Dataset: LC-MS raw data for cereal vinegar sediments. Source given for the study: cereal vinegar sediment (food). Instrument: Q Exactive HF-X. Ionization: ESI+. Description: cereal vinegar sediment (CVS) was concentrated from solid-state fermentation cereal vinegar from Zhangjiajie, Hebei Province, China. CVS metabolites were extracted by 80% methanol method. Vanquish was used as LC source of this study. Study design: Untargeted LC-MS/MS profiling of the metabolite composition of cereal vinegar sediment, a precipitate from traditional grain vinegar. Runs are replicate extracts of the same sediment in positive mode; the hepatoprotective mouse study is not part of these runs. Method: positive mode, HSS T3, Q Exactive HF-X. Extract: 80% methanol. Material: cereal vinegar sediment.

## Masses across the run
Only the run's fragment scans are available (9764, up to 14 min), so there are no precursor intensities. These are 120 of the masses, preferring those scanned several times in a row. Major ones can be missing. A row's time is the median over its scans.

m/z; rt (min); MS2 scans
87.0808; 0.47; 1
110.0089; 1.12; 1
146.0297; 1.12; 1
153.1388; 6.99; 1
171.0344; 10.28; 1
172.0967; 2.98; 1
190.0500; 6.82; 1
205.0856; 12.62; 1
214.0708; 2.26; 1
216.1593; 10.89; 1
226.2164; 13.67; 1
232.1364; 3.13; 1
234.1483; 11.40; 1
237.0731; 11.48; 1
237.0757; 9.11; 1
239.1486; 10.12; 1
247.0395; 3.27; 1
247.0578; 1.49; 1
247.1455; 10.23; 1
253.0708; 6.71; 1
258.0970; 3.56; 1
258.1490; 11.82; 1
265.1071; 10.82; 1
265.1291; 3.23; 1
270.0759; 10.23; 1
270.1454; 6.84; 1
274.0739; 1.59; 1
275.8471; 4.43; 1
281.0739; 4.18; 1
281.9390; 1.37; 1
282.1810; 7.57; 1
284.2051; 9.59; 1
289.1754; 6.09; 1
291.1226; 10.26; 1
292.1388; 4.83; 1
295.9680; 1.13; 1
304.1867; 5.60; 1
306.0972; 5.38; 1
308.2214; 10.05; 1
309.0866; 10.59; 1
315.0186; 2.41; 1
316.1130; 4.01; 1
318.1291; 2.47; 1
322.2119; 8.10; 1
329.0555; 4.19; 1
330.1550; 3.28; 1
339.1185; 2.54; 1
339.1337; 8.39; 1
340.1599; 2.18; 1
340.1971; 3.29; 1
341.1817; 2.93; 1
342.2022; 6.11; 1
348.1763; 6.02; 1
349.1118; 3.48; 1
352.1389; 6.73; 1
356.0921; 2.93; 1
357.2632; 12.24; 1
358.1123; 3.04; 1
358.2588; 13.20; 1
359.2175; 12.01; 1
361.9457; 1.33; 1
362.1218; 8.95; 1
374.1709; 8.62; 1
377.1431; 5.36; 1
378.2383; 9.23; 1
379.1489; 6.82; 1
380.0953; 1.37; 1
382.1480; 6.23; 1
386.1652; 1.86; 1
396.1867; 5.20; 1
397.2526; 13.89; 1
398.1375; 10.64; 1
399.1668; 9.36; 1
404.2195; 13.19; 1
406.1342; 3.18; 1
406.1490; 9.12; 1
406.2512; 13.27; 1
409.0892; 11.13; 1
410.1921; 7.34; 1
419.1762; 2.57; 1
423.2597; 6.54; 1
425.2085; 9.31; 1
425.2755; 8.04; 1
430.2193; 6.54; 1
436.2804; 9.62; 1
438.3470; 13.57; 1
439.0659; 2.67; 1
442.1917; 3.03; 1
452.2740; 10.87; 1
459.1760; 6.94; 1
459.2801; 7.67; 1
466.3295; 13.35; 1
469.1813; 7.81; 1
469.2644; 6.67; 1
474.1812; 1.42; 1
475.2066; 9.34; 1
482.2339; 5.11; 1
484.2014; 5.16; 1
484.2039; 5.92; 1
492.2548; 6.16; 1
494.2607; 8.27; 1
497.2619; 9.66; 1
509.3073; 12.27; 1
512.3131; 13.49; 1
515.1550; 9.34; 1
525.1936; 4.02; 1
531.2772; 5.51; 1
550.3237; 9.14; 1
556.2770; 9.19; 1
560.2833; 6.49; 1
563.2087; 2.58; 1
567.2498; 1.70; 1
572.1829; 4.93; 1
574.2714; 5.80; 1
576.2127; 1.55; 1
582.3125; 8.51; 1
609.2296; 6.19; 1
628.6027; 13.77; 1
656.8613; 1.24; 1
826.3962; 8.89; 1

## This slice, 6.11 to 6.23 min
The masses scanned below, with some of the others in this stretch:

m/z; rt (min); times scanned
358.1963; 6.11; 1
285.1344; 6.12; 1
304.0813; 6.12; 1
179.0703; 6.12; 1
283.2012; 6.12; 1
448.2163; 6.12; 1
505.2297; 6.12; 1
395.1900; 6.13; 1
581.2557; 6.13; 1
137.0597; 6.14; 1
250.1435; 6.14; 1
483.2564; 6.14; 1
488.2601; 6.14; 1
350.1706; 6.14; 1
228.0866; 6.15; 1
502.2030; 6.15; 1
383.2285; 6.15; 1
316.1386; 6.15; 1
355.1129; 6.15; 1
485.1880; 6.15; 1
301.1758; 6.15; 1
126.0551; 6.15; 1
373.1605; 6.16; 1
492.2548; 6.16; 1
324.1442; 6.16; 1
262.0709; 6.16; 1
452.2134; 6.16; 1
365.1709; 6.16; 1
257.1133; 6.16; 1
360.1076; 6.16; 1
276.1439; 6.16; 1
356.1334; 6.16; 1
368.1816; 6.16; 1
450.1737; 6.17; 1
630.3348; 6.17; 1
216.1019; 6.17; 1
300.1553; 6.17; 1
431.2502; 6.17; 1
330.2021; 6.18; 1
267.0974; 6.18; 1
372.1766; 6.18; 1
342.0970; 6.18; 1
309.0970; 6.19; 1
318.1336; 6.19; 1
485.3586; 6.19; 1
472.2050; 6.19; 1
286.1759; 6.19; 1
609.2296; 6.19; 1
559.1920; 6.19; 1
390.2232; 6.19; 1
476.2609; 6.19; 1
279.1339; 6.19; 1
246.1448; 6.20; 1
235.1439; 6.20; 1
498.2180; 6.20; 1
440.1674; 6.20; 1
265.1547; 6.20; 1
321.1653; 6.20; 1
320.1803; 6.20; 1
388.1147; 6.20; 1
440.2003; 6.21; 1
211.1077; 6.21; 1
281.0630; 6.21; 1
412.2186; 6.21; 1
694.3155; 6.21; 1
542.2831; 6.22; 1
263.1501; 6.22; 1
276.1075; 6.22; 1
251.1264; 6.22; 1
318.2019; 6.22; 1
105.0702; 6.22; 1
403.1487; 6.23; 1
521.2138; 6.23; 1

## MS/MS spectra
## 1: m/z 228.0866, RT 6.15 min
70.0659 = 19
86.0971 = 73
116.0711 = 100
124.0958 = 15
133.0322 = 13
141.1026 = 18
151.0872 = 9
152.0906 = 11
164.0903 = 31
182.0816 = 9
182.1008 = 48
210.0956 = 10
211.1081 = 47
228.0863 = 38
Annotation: Best ion formula, uncertain: C10H14NO5+.

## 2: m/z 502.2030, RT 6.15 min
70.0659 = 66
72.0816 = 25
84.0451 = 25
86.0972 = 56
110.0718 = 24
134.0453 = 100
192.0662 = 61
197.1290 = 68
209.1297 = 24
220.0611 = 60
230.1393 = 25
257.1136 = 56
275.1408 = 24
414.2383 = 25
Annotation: Low-mass fragments fit 110.0718 C5H8N3+, 86.0972 C5H12N+, 84.0451 C4H6NO+, 72.0816 C4H10N+, 70.0659 C4H8N+. Possible markers: 110.0718 (histidine immonium), 86.0972 (leucine or isoleucine immonium), 84.0451 (glutamate or glutamine fragment). Tentative formulas, best first: C21H32N3O11+, score 0.21. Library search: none.

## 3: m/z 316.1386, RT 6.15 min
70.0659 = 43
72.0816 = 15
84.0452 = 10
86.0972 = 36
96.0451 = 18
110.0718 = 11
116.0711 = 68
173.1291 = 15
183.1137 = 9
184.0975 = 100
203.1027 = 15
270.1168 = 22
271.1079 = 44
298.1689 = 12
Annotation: Precursor loses C5H8O4 to 184.0975. Low-mass fragments fit 173.1291 C8H17N2O2+, 116.0711 C5H10NO2+, 110.0718 C5H8N3+, 96.0451 C5H6NO+, 86.0972 C5H12N+, 84.0452 C4H6NO+, 72.0816 C4H10N+, 70.0659 C4H8N+. Possible markers: 86.0972 (leucine or isoleucine immonium), 70.0659 (proline immonium). No formula scored well. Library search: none.

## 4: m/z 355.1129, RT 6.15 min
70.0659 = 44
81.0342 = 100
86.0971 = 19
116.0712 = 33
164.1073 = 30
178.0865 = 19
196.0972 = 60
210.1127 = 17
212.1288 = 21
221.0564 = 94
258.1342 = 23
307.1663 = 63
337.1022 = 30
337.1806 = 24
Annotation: Low-mass fragments fit 164.1073 C10H14NO+, 116.0712 C5H10NO2+, 86.0971 C5H12N+, 81.0342 C5H5O+, 70.0659 C4H8N+. Possible markers: 86.0971 (leucine or isoleucine immonium), 70.0659 (proline immonium). No formula scored well. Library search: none.

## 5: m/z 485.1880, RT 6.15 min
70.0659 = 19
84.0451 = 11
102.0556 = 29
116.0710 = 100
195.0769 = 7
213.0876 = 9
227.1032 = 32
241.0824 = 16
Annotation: Best ion formula, uncertain: C20H29N4O10+. Confidence 0.89.
Peak assignments: m/z 70.0659 C4H8N+ | m/z 84.0451 C4H6NO+ | m/z 102.0556 C4H8NO2+ | m/z 116.0710 C5H10NO2+ | m/z 195.0769 C9H11N2O3+ | m/z 213.0876 C9H13N2O4+ | m/z 227.1032 C10H15N2O4+ | m/z 241.0824 C10H13N2O5+

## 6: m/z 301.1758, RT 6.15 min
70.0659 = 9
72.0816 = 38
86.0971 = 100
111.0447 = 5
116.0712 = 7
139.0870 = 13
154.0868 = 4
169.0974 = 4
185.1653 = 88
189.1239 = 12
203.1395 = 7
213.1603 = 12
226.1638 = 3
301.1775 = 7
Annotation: The ion is C14H25N2O5+. Confidence 0.98.
Peak assignments: m/z 70.0659 C4H8N+ | m/z 72.0816 C4H10N+ | m/z 86.0971 C5H12N+ | m/z 111.0447 C6H7O2+ | m/z 116.0712 C5H10NO2+ | m/z 139.0870 C7H11N2O+ | m/z 154.0868 C8H12NO2+ | m/z 185.1653 C10H21N2O+ | m/z 189.1239 C8H17N2O3+ | m/z 203.1395 C9H19N2O3+ loss of C5H6O2 | m/z 213.1603 C11H21N2O2+ loss of C3H4O3 | m/z 301.1775 C14H25N2O5+ precursor

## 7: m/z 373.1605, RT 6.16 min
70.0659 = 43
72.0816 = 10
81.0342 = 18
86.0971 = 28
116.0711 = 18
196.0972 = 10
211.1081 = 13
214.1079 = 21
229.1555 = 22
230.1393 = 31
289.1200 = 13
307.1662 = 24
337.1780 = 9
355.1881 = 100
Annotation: Precursor loses C6H10O5 to 211.1081. Low-mass fragments fit 116.0711 C5H10NO2+, 86.0971 C5H12N+, 81.0342 C5H5O+, 72.0816 C4H10N+, 70.0659 C4H8N+. Possible markers: 86.0971 (leucine or isoleucine immonium), 70.0659 (proline immonium). No formula scored well. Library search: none.

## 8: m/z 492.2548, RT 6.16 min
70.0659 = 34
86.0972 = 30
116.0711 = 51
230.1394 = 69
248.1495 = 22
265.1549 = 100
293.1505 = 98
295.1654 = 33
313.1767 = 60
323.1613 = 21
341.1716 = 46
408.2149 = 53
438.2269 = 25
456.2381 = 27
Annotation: Likely formula C21H37N3O10 ([M+H]+, ion C21H38N3O10+). Confidence 0.78. Likely class: Carboxylic acids and derivatives.
Structure candidates for C21H37N3O10 [M+H]+, most likely first: CC(C)CC(NCC(=O)C(O)C(O)C(O)CO)C(=O)NC(C(=O)N1CCCC1C(=O)O)C(C)O (in silico) 0.09 | CCC(C)C(NCC(=O)C(O)C(O)C(O)CO)C(=O)NC(C(=O)N1CCCC1C(=O)O)C(C)O (in silico) 0.05 | none of these 0.86
Peak assignments: m/z 70.0659 C4H8N+ | m/z 86.0972 C5H12N+ | m/z 116.0711 C5H10NO2+ | m/z 230.1394 C11H20NO4+ | m/z 248.1495 C11H22NO5+ | m/z 265.1549 C14H21N2O3+ | m/z 313.1767 C15H25N2O5+ | m/z 341.1716 C16H25N2O6+ | m/z 408.2149 C20H30N3O6+ | m/z 438.2269 C21H32N3O7+ loss of 3 H2O

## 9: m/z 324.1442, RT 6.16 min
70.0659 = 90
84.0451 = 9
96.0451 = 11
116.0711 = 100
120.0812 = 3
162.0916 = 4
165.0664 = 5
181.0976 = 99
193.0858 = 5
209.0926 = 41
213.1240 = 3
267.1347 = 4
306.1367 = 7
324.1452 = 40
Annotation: Low-mass fragments fit 116.0711 C5H10NO2+, 96.0451 C5H6NO+, 84.0451 C4H6NO+, 70.0659 C4H8N+. Possible markers: 70.0659 (proline immonium). No formula scored well. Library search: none.

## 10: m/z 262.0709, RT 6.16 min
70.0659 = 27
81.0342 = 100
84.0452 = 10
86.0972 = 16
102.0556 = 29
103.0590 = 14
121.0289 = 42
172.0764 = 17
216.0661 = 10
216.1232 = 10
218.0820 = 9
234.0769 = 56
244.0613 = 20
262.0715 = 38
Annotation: The ion is C13H12NO5+. Confidence 1.00.
Peak assignments: m/z 81.0342 C5H5O+ | m/z 84.0452 C4H6NO+ | m/z 121.0289 C7H5O2+ | m/z 172.0764 C11H10NO+ loss of C2H2O4 | m/z 216.0661 C12H10NO3+ loss of CH2O2 | m/z 218.0820 C12H12NO3+ loss of CO2 | m/z 234.0769 C12H12NO4+ loss of CO | m/z 244.0613 C13H10NO4+ loss of H2O | m/z 262.0715 C13H12NO5+ precursor

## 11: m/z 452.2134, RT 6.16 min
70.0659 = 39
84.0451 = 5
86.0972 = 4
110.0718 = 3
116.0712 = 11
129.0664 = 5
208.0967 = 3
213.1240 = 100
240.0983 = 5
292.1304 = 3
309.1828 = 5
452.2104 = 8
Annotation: Best ion formula, uncertain: C20H30N5O7+. Confidence 0.53.
Peak assignments: m/z 70.0659 C4H8N+ | m/z 84.0451 C4H6NO+ | m/z 116.0712 C5H10NO2+ | m/z 129.0664 C5H9N2O2+ | m/z 213.1240 C10H17N2O3+ | m/z 240.0983 C10H14N3O4+ | m/z 309.1828 C16H25N2O4+

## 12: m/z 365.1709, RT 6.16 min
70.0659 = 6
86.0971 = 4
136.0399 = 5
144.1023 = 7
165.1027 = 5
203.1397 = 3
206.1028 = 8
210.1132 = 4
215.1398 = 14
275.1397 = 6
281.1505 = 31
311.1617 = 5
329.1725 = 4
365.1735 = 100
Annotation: Best ion formula, uncertain: C18H25N2O6+. Another ion of the same compound would help confirm this. Confidence 0.51.
Peak assignments: m/z 70.0659 C4H8N+ | m/z 86.0971 C5H12N+ | m/z 136.0399 C7H6NO2+ | m/z 144.1023 C7H14NO2+ | m/z 165.1027 C9H13N2O+ | m/z 203.1397 C9H19N2O3+ | m/z 206.1028 C8H16NO5+ | m/z 210.1132 C11H16NO3+ | m/z 215.1398 C10H19N2O3+ | m/z 275.1397 C15H19N2O3+ loss of C3H6O3 | m/z 281.1505 C14H21N2O4+ loss of C4H4O2 | m/z 311.1617 C15H23N2O5+ loss of C3H2O | m/z 365.1735 C18H25N2O6+ precursor

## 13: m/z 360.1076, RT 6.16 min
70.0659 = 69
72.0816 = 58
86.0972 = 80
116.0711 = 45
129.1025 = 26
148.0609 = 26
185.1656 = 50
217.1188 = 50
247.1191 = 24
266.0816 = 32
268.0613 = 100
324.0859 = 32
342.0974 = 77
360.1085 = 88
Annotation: Best ion formula, uncertain: C18H18NO7+. Another ion of the same compound would help confirm this.

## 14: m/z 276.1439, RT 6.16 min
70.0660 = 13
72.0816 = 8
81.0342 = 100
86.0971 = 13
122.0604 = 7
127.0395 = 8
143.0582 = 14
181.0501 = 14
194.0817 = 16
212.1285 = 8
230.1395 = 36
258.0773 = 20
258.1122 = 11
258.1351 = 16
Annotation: The ion is C12H22NO6+. Confidence 0.99.
Peak assignments: m/z 70.0660 C4H8N+ | m/z 72.0816 C4H10N+ | m/z 81.0342 C5H5O+ | m/z 86.0971 C5H12N+ | m/z 122.0604 C7H8NO+ | m/z 127.0395 C6H7O3+ | m/z 181.0501 C9H9O4+ | m/z 194.0817 C10H12NO3+ | m/z 212.1285 C11H18NO3+ loss of CH2O2 + H2O | m/z 230.1395 C11H20NO4+ loss of CH2O2 | m/z 258.1351 C12H20NO5+ loss of H2O

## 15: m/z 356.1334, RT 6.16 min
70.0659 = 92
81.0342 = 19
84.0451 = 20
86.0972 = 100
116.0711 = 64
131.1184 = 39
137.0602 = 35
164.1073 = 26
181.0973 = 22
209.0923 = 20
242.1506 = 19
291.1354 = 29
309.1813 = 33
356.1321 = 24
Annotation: Best ion formula, uncertain: C16H22NO8+. Another ion of the same compound would help confirm this. Confidence 0.89.
Peak assignments: m/z 70.0659 C4H8N+ | m/z 81.0342 C5H5O+ | m/z 84.0451 C4H6NO+ | m/z 86.0972 C5H12N+ | m/z 116.0711 C5H10NO2+ | m/z 137.0602 C8H9O2+ | m/z 164.1073 C10H14NO+ | m/z 356.1321 C16H22NO8+ precursor

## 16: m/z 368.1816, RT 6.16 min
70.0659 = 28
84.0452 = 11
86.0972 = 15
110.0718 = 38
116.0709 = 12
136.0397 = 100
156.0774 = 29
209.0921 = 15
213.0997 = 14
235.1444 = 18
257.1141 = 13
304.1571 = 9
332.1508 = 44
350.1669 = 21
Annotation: Low-mass fragments fit 156.0774 C6H10N3O2+, 116.0709 C5H10NO2+, 110.0718 C5H8N3+, 86.0972 C5H12N+, 84.0452 C4H6NO+, 70.0659 C4H8N+. Possible markers: 110.0718 (histidine immonium), 86.0972 (leucine or isoleucine immonium), 70.0659 (proline immonium). No formula scored well. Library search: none.

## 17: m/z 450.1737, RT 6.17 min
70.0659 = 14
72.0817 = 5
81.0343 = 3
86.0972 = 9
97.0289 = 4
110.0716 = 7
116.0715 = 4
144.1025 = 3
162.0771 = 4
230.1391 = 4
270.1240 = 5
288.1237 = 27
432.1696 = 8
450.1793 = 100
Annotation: Precursor loses C6H10O5 to 288.1237. Low-mass fragments fit 162.0771 C6H12NO4+, 144.1025 C7H14NO2+, 116.0715 C5H10NO2+, 110.0716 C5H8N3+, 97.0289 C5H5O2+, 86.0972 C5H12N+, 81.0343 C5H5O+, 72.0817 C4H10N+, 70.0659 C4H8N+. Possible markers: 110.0716 (histidine immonium), 86.0972 (leucine or isoleucine immonium), 70.0659 (proline immonium). No formula scored well. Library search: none.

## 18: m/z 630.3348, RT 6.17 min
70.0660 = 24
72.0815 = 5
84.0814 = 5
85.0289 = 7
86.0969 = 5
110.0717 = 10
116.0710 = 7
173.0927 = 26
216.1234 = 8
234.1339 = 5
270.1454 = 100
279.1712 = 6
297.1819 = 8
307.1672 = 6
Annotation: Low-mass fragments fit 173.0927 C7H13N2O3+, 116.0710 C5H10NO2+, 110.0717 C5H8N3+, 86.0969 C5H12N+, 85.0289 C4H5O2+, 70.0660 C4H8N+. Possible markers: 70.0660 (proline immonium). No formula scored well. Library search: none.

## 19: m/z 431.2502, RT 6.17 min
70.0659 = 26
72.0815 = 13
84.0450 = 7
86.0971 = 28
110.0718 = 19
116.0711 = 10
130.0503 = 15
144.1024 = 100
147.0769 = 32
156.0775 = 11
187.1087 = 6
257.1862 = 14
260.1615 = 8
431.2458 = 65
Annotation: Low-mass fragments fit 156.0775 C6H10N3O2+, 147.0769 C5H11N2O3+, 144.1024 C7H14NO2+, 130.0503 C5H8NO3+, 116.0711 C5H10NO2+, 110.0718 C5H8N3+, 86.0971 C5H12N+, 84.0450 C4H6NO+, 72.0815 C4H10N+, 70.0659 C4H8N+. Possible markers: 110.0718 (histidine immonium), 86.0971 (leucine or isoleucine immonium), 70.0659 (proline immonium). Tentative formulas, best first: C19H35N4O7+, score 0.14. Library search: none.

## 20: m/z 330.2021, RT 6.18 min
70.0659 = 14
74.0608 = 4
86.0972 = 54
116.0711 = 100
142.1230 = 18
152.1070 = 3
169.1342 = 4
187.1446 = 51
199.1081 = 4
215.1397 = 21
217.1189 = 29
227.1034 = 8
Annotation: [M+H]+ of C15H27N3O5; a weak lead is Ile-Thr-Pro, CCC(C)C(N)C(=O)NC(C(=O)N1CCCC1C(=O)O)C(C)O or something close to it. Confidence 0.53. Likely class: Carboxylic acids and derivatives.
Structure candidates for C15H27N3O5 [M+H]+, most likely first: Ile-Thr-Pro, CCC(C)C(N)C(=O)NC(C(=O)N1CCCC1C(=O)O)C(C)O 0.25 | Leu-Thr-Pro, CC(C)CC(N)C(=O)NC(C(=O)N1CCCC1C(=O)O)C(C)O 0.13 | none of these 0.62
Peak assignments: m/z 70.0659 C4H8N+ | m/z 86.0972 C5H12N+ | m/z 116.0711 C5H10NO2+ | m/z 142.1230 C8H16NO+ | m/z 169.1342 C9H17N2O+ | m/z 187.1446 C9H19N2O2+ | m/z 199.1081 C9H15N2O3+ | m/z 215.1397 C10H19N2O3+ | m/z 217.1189 C9H17N2O4+ | m/z 227.1034 C10H15N2O4+

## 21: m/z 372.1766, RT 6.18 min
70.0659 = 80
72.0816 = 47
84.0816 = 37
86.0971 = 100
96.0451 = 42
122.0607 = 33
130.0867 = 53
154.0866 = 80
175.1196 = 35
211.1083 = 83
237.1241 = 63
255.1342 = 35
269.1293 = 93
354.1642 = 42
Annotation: Best formula C16H25N3O7 as [M+H]+; not identified further.
Peak assignments: m/z 70.0659 C4H8N+ | m/z 72.0816 C4H10N+ | m/z 84.0816 C5H10N+ | m/z 86.0971 C5H12N+ | m/z 96.0451 C5H6NO+ | m/z 122.0607 C7H8NO+ | m/z 130.0867 C6H12NO2+ | m/z 154.0866 C8H12NO2+ | m/z 211.1083 C10H15N2O3+ | m/z 237.1241 C12H17N2O3+ | m/z 255.1342 C12H19N2O4+

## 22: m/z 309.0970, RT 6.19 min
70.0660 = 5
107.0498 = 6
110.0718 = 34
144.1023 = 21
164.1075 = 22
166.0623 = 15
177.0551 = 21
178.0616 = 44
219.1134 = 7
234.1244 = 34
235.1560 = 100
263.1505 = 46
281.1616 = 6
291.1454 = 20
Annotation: Best ion formula, uncertain: C15H17O7+. This spectrum alone may not be enough to confirm it. Some main peaks are unassigned, so the spectrum may be mixed.

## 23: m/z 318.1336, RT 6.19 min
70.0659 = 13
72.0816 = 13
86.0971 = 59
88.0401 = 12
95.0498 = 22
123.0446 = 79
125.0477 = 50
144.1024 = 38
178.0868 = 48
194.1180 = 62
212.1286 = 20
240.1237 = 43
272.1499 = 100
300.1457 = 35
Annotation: Best ion formula, uncertain: C17H20NO5+. This spectrum alone may not be enough to confirm it. Confidence 0.63.
Structure candidates for C17H19NO5 [M+H]+, most likely first: CC(C)C(NC(=O)C=CC=Cc1ccc2c(c1)OCO2)C(=O)O 0.12 | CC(CCNC(=O)C=CC=Cc1ccc2c(c1)OCO2)C(=O)O (in silico) 0.03 | none of these 0.85
Peak assignments: m/z 70.0659 C4H8N+ | m/z 72.0816 C4H10N+ | m/z 86.0971 C5H12N+ | m/z 88.0401 C3H6NO2+ | m/z 95.0498 C6H7O+ | m/z 123.0446 C7H7O2+ | m/z 125.0477 C6H7NO2+• | m/z 144.1024 C7H14NO2+ | m/z 178.0868 C10H12NO2+ | m/z 194.1180 C11H16NO2+

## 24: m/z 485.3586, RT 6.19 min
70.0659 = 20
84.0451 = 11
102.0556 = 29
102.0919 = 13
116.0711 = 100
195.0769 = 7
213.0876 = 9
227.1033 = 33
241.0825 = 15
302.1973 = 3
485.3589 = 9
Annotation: Best ion formula, uncertain: C26H49N2O6+. Confidence 0.55.
Peak assignments: m/z 70.0659 C4H8N+ | m/z 84.0451 C4H6NO+ | m/z 102.0556 C4H8NO2+ | m/z 102.0919 C5H12NO+ | m/z 116.0711 C5H10NO2+ | m/z 195.0769 C9H11N2O3+ | m/z 213.0876 C9H13N2O4+ | m/z 227.1033 C10H15N2O4+ | m/z 241.0825 C10H13N2O5+ | m/z 485.3589 C26H49N2O6+ precursor

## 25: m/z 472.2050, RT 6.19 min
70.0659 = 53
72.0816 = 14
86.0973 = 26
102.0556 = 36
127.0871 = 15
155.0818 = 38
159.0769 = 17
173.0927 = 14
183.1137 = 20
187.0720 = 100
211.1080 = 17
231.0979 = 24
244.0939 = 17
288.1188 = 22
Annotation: Low-mass fragments fit 173.0927 C7H13N2O3+, 159.0769 C6H11N2O3+, 155.0818 C7H11N2O2+, 127.0871 C6H11N2O+, 102.0556 C4H8NO2+, 86.0973 C5H12N+, 72.0816 C4H10N+, 70.0659 C4H8N+. Possible markers: 86.0973 (leucine or isoleucine immonium), 70.0659 (proline immonium). Tentative formulas, best first: C22H31N3NaO7+, score 0.14. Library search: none.

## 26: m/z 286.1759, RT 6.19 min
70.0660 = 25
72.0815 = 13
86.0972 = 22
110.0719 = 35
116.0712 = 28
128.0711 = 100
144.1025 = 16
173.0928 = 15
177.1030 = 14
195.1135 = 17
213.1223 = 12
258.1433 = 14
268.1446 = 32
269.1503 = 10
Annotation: Likely formula C13H23N3O4 ([M+H]+, ion C13H24N3O4+). Confidence 0.81.
Structure candidates for C13H23N3O4 [M+H]+, most likely first: CC(C)CC(N)C(=O)NCC(=O)N1CCCC1C(=O)O 0.19 | Leu-Pro-Gly, CC(C)CC(N)C(=O)N1CCCC1C(=O)NCC(=O)O 0.05 | CCC(C)C1NC(=O)COC(=O)C(CCCN)NC1=O (in silico) 0.03 | none of these 0.73
Peak assignments: m/z 70.0660 C4H8N+ | m/z 72.0815 C4H10N+ | m/z 86.0972 C5H12N+ | m/z 110.0719 C5H8N3+ | m/z 116.0712 C5H10NO2+ | m/z 128.0711 C6H10NO2+ | m/z 144.1025 C7H14NO2+ | m/z 173.0928 C7H13N2O3+ | m/z 177.1030 C10H13N2O+ | m/z 195.1135 C10H15N2O2+ loss of C3H9NO2

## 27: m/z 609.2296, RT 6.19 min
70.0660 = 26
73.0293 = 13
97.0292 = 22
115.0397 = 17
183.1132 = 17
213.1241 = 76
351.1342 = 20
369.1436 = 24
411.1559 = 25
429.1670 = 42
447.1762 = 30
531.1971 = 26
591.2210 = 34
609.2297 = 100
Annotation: Precursor loses H2O to 591.2210, C6H12O6 to 429.1670. Low-mass fragments fit 115.0397 C5H7O3+, 97.0292 C5H5O2+, 73.0293 C3H5O2+, 70.0660 C4H8N+. Possible markers: 70.0660 (proline immonium). Tentative formulas, best first: C28H37N2O13+, score 0.40. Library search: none.

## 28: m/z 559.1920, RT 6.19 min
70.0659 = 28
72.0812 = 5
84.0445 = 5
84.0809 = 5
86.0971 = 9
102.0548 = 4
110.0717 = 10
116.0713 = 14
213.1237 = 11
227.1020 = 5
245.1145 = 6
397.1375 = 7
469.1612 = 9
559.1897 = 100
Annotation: Low-mass fragments fit 116.0713 C5H10NO2+, 110.0717 C5H8N3+, 86.0971 C5H12N+, 84.0809 C5H10N+, 84.0445 C4H6NO+, 72.0812 C4H10N+, 70.0659 C4H8N+. Possible markers: 110.0717 (histidine immonium), 86.0971 (leucine or isoleucine immonium), 84.0809 (lysine or pipecolate immonium). No formula scored well. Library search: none.

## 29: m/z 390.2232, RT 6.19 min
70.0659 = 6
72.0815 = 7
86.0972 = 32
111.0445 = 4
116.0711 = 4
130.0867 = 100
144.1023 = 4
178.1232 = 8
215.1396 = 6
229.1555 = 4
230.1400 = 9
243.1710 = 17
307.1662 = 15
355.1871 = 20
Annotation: The ion is C17H32N3O7+. Confidence 0.97.
Peak assignments: m/z 70.0659 C4H8N+ | m/z 72.0815 C4H10N+ | m/z 86.0972 C5H12N+ | m/z 116.0711 C5H10NO2+ | m/z 130.0867 C6H12NO2+ | m/z 144.1023 C7H14NO2+ | m/z 178.1232 C11H16NO+ | m/z 215.1396 C10H19N2O3+ | m/z 230.1400 C11H20NO4+ | m/z 243.1710 C12H23N2O3+ | m/z 307.1662 C16H23N2O4+ | m/z 355.1871 C17H27N2O6+ loss of H2O + NH3

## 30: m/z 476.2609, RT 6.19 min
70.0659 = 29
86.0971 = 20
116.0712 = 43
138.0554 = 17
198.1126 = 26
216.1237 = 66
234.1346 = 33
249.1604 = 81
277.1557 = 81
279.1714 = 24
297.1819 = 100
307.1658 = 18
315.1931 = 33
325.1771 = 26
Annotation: Likely formula C21H37N3O9 ([M+H]+, ion C21H38N3O9+). Confidence 0.81.
Structure candidates for C21H37N3O9 [M+H]+, most likely first: CC(C)C(NCC(=O)C(O)C(O)C(O)CO)C(=O)NC(C(=O)N1CCCC1C(=O)O)C(C)C (in silico) 0.11 | none of these 0.89
Peak assignments: m/z 70.0659 C4H8N+ | m/z 86.0971 C5H12N+ | m/z 116.0712 C5H10NO2+ | m/z 138.0554 C7H8NO2+ | m/z 198.1126 C10H16NO3+ | m/z 216.1237 C10H18NO4+ | m/z 234.1346 C10H20NO5+ | m/z 249.1604 C14H21N2O2+ | m/z 279.1714 C15H23N2O3+ | m/z 297.1819 C15H25N2O4+ | m/z 315.1931 C15H27N2O5+ | m/z 325.1771 C16H25N2O5+

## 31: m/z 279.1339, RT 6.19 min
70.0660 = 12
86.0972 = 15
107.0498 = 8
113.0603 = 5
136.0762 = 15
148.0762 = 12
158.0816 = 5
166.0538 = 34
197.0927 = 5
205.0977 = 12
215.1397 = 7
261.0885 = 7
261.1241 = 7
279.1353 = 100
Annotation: Best ion formula, uncertain: C14H19N2O4+. May be an in-source fragment. Confidence 0.81.
Peak assignments: m/z 70.0660 C4H8N+ | m/z 86.0972 C5H12N+ | m/z 107.0498 C7H7O+ | m/z 113.0603 C6H9O2+ | m/z 136.0762 C8H10NO+ | m/z 148.0762 C9H10NO+ | m/z 158.0816 C7H12NO3+ | m/z 166.0538 C11H6N2+• | m/z 197.0927 C9H13N2O3+ loss of C5H6O | m/z 205.0977 C11H13N2O2+ loss of C3H6O2 | m/z 261.1241 C14H17N2O3+ loss of H2O | m/z 279.1353 C14H19N2O4+ precursor

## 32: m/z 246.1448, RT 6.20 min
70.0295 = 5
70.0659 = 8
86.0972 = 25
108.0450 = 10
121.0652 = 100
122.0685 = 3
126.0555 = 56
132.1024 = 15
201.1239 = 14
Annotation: Likely formula C10H19N3O4 ([M+H]+, ion C10H20N3O4+). Confidence 0.97.
Peak assignments: m/z 70.0295 C3H4NO+ | m/z 70.0659 C4H8N+ | m/z 86.0972 C5H12N+ | m/z 108.0450 C6H6NO+ | m/z 121.0652 C8H9O+ | m/z 126.0555 C6H8NO2+ | m/z 132.1024 C6H14NO2+ | m/z 201.1239 C9H17N2O3+ loss of CH3NO

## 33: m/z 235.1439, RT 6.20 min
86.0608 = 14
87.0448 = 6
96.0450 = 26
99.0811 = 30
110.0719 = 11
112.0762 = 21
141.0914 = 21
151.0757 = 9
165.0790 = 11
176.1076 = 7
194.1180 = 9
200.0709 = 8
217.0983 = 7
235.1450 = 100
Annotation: Low-mass fragments fit 141.0914 C8H13O2+, 112.0762 C6H10NO+, 99.0811 C6H11O+, 96.0450 C5H6NO+, 87.0448 C4H7O2+, 86.0608 C4H8NO+. Tentative formulas, best first: C13H19N2O2+, score 0.47. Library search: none.

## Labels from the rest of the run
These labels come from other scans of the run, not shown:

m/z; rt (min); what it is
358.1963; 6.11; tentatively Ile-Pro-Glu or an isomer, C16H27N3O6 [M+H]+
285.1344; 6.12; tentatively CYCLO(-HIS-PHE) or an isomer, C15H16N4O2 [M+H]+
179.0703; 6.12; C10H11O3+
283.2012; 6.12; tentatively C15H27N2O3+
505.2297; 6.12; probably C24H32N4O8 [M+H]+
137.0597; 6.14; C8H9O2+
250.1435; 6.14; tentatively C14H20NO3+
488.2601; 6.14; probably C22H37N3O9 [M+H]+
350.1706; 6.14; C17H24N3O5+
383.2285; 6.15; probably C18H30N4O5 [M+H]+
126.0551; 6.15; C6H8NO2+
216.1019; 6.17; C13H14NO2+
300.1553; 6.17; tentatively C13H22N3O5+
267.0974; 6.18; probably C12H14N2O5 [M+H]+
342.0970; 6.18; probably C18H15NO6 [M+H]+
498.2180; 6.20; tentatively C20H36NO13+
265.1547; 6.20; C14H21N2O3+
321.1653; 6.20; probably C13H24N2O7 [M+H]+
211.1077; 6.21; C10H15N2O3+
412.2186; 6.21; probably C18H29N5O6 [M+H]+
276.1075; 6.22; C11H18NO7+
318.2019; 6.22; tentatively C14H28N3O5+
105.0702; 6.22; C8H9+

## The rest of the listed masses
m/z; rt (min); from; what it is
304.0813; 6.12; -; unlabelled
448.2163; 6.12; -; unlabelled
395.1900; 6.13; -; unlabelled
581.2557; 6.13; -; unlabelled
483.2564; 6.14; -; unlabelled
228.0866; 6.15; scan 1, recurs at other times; tentatively C10H14NO5+ (perhaps background, or a peak's tail)
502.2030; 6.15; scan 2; unlabelled
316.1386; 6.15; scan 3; unlabelled
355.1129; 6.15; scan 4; unlabelled
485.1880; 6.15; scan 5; tentatively C20H29N4O10+
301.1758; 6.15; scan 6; C14H25N2O5+
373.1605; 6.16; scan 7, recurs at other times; unlabelled (perhaps background, or a peak's tail)
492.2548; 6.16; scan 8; probably C21H37N3O10 [M+H]+
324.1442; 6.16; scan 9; unlabelled
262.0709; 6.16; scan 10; C13H12NO5+
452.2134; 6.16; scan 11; tentatively C20H30N5O7+
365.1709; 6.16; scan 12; tentatively C18H25N2O6+
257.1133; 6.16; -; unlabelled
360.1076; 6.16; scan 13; tentatively C18H18NO7+
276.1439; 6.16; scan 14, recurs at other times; C12H22NO6+ (perhaps background, or a peak's tail)
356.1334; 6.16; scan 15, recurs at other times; tentatively C16H22NO8+ (perhaps background, or a peak's tail)
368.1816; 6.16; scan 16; unlabelled
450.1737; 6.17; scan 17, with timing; probably [M+K]+ of the molecule that gives 412.2186 (C18H29N5O6)
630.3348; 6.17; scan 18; unlabelled
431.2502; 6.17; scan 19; unlabelled
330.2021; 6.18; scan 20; tentatively Ile-Thr-Pro or an isomer, C15H27N3O5 [M+H]+
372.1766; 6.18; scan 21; probably C16H25N3O7 [M+H]+
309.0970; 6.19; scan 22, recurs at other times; tentatively C15H17O7+ (the spectrum may be mixed) (perhaps background, or a peak's tail)
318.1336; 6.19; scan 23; tentatively C17H20NO5+
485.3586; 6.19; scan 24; tentatively C26H49N2O6+
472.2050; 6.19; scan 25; unlabelled
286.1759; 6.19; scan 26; probably C13H23N3O4 [M+H]+
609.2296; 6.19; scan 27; unlabelled
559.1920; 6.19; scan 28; unlabelled
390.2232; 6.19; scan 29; C17H32N3O7+
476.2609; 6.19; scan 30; probably C21H37N3O9 [M+H]+
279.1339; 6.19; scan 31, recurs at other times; tentatively C14H19N2O4+ (perhaps background, or a peak's tail)
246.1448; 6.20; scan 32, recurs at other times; probably C10H19N3O4 [M+H]+ (perhaps background, or a peak's tail)
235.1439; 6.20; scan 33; unlabelled
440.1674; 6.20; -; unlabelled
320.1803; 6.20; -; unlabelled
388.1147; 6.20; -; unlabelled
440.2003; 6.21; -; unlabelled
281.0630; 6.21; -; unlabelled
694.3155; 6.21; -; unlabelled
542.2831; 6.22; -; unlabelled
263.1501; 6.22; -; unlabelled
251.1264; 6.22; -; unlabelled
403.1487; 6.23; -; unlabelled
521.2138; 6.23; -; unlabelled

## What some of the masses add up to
- At 6.21 min, 2 masses probably come from one molecule, C18H29N5O6: 412.2186 [M+H]+ and 450.1737 [M+K]+.